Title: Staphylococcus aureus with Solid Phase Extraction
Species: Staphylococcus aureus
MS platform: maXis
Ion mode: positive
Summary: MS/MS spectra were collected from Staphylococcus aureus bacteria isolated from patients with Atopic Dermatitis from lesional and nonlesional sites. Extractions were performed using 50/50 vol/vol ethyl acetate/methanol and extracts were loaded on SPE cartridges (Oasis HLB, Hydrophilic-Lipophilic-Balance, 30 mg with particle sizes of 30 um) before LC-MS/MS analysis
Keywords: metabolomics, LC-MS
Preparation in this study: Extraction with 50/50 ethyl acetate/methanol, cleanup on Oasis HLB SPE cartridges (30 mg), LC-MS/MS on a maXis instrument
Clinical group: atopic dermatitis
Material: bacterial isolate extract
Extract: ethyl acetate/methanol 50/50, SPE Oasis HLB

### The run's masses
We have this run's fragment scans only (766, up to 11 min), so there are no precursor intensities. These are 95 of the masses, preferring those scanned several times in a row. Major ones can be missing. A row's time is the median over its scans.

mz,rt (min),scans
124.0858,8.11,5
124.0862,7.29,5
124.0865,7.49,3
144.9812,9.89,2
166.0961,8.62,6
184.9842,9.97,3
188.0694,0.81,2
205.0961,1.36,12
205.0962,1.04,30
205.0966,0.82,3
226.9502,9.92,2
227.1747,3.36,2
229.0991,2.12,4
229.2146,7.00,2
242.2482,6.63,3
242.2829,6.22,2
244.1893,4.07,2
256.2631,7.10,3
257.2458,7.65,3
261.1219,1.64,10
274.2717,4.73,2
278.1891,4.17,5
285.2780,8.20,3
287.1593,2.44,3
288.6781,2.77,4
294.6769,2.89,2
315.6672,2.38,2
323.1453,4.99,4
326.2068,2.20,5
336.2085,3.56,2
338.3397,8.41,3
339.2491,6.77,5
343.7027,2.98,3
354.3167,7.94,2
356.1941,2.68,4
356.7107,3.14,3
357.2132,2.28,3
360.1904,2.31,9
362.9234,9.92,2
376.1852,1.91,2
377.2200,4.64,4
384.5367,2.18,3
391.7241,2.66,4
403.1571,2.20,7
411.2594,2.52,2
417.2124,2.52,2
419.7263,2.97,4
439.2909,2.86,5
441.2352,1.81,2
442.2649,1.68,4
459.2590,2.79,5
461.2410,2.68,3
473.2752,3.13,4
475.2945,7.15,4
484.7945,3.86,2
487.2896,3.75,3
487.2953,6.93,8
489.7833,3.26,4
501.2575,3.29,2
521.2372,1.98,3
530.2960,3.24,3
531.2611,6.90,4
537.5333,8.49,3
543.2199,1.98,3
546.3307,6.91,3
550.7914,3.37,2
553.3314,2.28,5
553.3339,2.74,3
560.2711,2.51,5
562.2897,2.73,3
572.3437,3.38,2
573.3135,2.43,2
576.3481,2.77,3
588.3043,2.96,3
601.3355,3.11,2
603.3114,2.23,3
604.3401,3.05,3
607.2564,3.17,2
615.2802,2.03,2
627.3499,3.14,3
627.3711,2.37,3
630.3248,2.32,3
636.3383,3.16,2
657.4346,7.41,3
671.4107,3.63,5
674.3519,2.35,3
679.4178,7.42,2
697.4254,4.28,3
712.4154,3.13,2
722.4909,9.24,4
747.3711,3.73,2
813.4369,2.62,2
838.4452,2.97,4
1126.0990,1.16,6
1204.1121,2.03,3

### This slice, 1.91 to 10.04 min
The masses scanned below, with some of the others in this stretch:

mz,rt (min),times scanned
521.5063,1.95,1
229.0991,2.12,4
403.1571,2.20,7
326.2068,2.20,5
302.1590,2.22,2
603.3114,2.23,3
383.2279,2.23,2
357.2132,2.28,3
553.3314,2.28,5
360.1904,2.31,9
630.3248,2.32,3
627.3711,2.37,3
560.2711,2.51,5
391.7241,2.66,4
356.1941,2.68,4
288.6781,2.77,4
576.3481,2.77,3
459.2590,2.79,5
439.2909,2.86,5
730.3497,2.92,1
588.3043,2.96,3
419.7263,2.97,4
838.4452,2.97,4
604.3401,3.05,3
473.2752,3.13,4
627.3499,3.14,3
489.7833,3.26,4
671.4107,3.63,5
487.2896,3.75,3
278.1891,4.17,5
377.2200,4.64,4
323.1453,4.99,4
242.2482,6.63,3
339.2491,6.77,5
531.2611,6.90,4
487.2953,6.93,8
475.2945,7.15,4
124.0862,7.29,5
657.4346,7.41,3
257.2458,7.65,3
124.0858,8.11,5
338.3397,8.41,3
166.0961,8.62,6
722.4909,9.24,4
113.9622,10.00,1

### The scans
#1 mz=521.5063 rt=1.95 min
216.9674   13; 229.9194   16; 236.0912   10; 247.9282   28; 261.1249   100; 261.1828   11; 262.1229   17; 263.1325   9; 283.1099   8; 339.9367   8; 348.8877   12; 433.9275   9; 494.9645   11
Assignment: Tentative formulas, best first: C33H65N2O2+ 0.09. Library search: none.

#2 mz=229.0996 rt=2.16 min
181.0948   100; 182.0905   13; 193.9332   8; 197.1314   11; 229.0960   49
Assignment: Losses from the precursor: CH4S to 181.0948. Ion C10H17N2O2S+, likely [M+H]+ of C10H16N2O2S; structure open. This scan alone may not settle the call.
Structure candidates for C10H16N2O2S [M+H]+, most likely first:
  cyclo(methionylpropyl), CSCCC1NC(=O)C2CCCN2C1=O (31%)
  CSCCc1ncc(C(C)C)n(O)c1=O (3%)
  other (66%)

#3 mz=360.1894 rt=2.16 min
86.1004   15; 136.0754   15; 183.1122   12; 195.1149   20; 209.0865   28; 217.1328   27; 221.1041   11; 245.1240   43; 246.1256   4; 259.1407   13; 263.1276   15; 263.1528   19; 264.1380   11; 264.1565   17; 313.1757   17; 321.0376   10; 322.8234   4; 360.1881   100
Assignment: Ion formula C19H26N3O4+; adduct and structure open. Class: Polypeptides. This scan alone may not settle the call.

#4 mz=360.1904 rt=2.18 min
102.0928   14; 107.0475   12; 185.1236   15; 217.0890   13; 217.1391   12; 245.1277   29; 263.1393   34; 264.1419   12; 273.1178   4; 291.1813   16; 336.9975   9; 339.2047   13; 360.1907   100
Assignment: [M+H]+ of C19H25N3O4; a weak lead is Pro-Phe-Pro, O=C(NC(Cc1ccccc1)C(=O)N1CCCC1C(=O)O)C1CCCN1 or something close to it. This scan alone may not settle the call.

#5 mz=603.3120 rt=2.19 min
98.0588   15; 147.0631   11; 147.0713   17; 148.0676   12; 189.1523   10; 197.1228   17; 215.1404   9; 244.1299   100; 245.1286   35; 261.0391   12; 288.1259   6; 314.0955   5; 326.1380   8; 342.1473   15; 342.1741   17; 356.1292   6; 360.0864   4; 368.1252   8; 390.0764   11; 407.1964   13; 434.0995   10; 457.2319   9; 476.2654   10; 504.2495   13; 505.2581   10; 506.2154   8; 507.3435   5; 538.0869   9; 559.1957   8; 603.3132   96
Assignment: [M+H]+ of C29H42N6O8; a weak lead is CC(C)C(N)C(=O)N1CCCC1C(=O)NC(Cc1ccc(O)cc1)C(=O)N1CCCC1C(=O)NC(CCC(N)=O)C(=O)O or something close to it. Class: Polypeptides. This scan alone may not settle the call.

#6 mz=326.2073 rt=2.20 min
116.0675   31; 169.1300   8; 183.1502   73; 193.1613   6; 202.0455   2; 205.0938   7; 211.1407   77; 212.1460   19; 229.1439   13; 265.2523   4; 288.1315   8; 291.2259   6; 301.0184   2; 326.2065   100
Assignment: Tentative composition C16H28N3O4+. This scan alone may not settle the call.

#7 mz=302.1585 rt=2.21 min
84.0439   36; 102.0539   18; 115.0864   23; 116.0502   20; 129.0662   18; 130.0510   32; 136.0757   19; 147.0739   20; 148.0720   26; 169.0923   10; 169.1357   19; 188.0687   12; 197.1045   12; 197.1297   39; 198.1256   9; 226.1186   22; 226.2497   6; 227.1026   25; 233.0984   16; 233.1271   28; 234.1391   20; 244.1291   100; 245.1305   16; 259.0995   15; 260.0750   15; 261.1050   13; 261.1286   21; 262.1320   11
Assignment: Tentative composition C14H24NO6+. This scan alone may not settle the call.

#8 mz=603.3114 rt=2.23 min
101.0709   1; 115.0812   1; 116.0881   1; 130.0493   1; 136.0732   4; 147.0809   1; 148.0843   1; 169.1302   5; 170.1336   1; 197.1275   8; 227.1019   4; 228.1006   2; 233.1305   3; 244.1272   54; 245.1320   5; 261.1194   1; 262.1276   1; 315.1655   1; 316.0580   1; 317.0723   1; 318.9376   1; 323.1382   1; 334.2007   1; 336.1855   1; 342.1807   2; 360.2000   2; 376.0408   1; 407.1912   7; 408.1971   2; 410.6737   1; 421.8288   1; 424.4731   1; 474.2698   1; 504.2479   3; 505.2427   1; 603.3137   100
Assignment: Fragments: 244.1272 C10H18N3O4+, 233.1305 C18H17+, 197.1275 C10H17N2O2+. [M+H]+ of C29H42N6O8; probably CC(C)C(N)C(=O)N1CCCC1C(=O)NC(Cc1ccc(O)cc1)C(=O)N1CCCC1C(=O)NC(CCC(N)=O)C(=O)O or a near isomer.

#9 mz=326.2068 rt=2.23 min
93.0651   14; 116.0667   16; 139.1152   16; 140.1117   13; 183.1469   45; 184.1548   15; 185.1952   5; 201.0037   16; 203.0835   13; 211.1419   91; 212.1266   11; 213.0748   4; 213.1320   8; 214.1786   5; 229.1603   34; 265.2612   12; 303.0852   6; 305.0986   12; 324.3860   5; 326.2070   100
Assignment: Ion C16H28N3O4+, likely [M+H]+ of C16H27N3O4; structure open. This scan alone may not settle the call.
Structure candidates for C16H27N3O4 [M+H]+, most likely first:
  Pro-Leu-Pro, CC(C)CC(NC(=O)C1CCCN1)C(=O)N1CCCC1C(=O)O (19%)
  Pro-Ile-Pro, CCC(C)C(NC(=O)C1CCCN1)C(=O)N1CCCC1C(=O)O (12%)
  CC(C)C(NC(=O)C1CCN(C(=O)C2CCCN2)CC1)C(=O)O (3%)
  other (66%)

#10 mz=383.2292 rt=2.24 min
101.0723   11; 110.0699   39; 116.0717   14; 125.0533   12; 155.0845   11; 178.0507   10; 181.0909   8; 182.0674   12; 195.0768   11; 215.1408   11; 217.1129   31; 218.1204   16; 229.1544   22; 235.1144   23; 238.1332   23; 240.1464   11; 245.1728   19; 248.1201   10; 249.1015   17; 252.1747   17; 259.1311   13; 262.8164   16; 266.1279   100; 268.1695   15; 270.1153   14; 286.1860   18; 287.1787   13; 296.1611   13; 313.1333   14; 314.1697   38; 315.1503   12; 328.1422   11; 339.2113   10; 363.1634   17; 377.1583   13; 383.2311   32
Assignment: By mass alone: 116.0717 C5H10NO2+, 101.0723 C4H9N2O+. No confident formula. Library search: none.

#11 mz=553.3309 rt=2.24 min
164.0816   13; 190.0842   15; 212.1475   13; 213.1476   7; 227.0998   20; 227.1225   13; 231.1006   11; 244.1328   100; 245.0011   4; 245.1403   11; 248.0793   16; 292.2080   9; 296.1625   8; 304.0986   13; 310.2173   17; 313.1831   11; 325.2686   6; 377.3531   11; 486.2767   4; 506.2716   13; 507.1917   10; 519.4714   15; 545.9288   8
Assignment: Tentative composition C26H45N6O7+. This scan alone may not settle the call.
Structure candidates for C26H44N6O7 [M+H]+, most likely first:
  CC(C)CC(N)C(=O)N1CCCC1C(=O)NC(C(=O)N1CCCC1C(=O)NC(CCC(N)=O)C(=O)O)C(C)C (24%)
  other (76%)

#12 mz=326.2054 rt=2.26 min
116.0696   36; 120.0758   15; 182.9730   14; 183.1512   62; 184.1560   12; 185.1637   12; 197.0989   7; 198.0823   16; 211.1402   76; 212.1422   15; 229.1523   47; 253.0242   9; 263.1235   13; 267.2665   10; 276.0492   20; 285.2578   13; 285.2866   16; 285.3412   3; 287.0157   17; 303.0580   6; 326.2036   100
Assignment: Tentative composition C16H28N3O4+. This scan alone may not settle the call.

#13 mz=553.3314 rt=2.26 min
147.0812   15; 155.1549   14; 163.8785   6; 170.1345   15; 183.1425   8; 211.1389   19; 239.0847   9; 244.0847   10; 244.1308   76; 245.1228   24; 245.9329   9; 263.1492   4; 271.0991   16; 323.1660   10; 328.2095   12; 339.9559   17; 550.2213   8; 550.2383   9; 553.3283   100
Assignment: Tentative composition C26H45N6O7+. This scan alone may not settle the call.
Structure candidates for C26H44N6O7 [M+H]+, most likely first:
  CC(C)CC(N)C(=O)N1CCCC1C(=O)NC(C(=O)N1CCCC1C(=O)NC(CCC(N)=O)C(=O)O)C(C)C (24%)
  other (76%)

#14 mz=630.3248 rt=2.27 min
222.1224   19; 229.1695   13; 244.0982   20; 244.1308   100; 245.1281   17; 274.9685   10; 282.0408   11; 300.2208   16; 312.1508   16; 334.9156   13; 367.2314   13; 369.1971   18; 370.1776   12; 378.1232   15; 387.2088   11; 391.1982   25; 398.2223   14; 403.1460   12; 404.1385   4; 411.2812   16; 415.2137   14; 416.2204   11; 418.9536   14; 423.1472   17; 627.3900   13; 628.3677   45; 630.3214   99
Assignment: Ion C30H44N7O8+, likely [M+H]+ of C30H43N7O8; structure open. Class: Polypeptides. This scan alone may not settle the call.
Structure candidates for C30H43N7O8 [M+H]+, most likely first:
  NCCCCC(NC(=O)C1CCC(=O)N1)C(=O)NC(Cc1ccccc1)C(=O)N1CCCC1C(=O)NC(CCC(N)=O)C(=O)O (in silico) (19%)
  other (81%)

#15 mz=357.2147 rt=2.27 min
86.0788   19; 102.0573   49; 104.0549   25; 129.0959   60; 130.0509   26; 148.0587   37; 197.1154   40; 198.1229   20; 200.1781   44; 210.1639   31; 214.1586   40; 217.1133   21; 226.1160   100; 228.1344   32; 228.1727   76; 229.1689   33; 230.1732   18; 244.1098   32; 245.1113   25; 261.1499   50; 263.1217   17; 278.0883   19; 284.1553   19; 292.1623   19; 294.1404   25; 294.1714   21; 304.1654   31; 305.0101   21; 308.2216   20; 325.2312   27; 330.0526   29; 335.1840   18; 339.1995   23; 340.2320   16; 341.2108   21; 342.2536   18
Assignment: Losses from the precursor: C5H7NO3 to 228.1727. Ion formula C16H29N4O5+; adduct and structure open. This scan alone may not settle the call.

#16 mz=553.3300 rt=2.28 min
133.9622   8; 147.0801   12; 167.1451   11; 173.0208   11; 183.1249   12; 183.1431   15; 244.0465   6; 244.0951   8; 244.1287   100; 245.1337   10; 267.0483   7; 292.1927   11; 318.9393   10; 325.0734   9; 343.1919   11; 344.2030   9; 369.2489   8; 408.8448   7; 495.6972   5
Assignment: Tentative composition C26H45N6O7+. This scan alone may not settle the call.
Structure candidates for C26H44N6O7 [M+H]+, most likely first:
  CC(C)CC(N)C(=O)N1CCCC1C(=O)NC(C(=O)N1CCCC1C(=O)NC(CCC(N)=O)C(=O)O)C(C)C (24%)
  other (76%)

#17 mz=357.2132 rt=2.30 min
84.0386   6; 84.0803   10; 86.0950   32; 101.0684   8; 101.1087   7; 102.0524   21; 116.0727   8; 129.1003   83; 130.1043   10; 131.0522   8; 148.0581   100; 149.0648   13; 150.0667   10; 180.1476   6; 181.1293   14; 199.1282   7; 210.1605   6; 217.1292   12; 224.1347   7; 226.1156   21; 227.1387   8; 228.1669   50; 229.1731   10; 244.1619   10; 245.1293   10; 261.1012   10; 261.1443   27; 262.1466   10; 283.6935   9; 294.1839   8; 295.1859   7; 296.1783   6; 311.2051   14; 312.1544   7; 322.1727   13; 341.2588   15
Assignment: Losses from the precursor: CH2O2 to 311.2051. Ion formula C16H29N4O5+; adduct and structure open. This scan alone may not settle the call.

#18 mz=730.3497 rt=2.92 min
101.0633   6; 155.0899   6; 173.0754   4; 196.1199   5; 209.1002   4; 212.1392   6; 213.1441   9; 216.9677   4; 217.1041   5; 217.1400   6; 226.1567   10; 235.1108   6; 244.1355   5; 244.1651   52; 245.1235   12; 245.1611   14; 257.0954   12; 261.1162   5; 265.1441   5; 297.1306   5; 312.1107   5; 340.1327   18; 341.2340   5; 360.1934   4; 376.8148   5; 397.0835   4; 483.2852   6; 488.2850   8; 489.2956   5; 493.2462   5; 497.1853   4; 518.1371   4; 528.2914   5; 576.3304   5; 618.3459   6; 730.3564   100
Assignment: Tentative composition C35H52N7O8S+. This scan alone may not settle the call.
Structure candidates for C35H51N7O8S [M+H]+, most likely first:
  CSCCC(NC(=O)C1CCC(=O)N1)C(=O)N1CCCC1C(=O)NC(Cc1ccccc1)C(=O)N1CCCC1C(=O)NC(CCCCN)C(=O)O (in silico) (14%)
  other (86%)

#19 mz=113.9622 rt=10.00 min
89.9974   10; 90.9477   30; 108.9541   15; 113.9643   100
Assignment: Probably not a sample metabolite as such: iron adduct ion, FeC2H4NO+. This scan alone may not settle the call.

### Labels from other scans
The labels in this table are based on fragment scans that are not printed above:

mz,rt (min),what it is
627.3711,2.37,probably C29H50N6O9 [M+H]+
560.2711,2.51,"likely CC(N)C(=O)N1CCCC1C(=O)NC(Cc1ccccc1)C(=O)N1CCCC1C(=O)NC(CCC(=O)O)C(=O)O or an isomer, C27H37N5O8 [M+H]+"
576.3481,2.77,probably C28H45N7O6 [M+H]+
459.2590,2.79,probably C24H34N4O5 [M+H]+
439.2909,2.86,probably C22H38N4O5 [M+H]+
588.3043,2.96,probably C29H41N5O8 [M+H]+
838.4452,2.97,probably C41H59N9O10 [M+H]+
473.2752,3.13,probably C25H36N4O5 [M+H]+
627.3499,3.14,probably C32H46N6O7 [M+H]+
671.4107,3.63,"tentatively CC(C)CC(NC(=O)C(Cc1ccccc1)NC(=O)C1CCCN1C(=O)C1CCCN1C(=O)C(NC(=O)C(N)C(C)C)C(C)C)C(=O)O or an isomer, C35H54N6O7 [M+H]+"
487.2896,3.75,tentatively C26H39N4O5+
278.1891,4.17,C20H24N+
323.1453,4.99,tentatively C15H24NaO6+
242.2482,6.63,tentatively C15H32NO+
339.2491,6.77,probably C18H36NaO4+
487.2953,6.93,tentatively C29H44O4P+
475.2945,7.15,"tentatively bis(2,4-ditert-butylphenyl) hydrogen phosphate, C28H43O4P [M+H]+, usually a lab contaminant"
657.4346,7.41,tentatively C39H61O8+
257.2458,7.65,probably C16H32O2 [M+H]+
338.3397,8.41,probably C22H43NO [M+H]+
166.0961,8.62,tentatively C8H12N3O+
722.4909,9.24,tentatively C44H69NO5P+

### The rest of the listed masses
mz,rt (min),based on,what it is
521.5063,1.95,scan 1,unknown
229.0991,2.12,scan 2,probably C10H16N2O2S [M+H]+
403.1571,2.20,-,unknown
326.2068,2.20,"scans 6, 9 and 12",probably C16H27N3O4 [M+H]+
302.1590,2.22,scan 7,tentatively C14H24NO6+
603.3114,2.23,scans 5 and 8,"likely CC(C)C(N)C(=O)N1CCCC1C(=O)NC(Cc1ccc(O)cc1)C(=O)N1CCCC1C(=O)NC(CCC(N)=O)C(=O)O or an isomer, C29H42N6O8 [M+H]+"
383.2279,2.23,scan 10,unknown
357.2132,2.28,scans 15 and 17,probably C16H29N4O5+
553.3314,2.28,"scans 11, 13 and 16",tentatively C26H45N6O7+
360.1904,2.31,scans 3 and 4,"tentatively Pro-Phe-Pro or an isomer, C19H25N3O4 [M+H]+"
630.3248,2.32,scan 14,probably C30H43N7O8 [M+H]+
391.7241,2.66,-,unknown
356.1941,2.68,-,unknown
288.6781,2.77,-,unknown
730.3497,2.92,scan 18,tentatively C35H52N7O8S+
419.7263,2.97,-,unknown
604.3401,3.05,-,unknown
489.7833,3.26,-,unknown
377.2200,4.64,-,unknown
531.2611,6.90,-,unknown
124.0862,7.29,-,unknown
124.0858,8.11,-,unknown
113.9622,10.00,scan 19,probably an iron adduct ion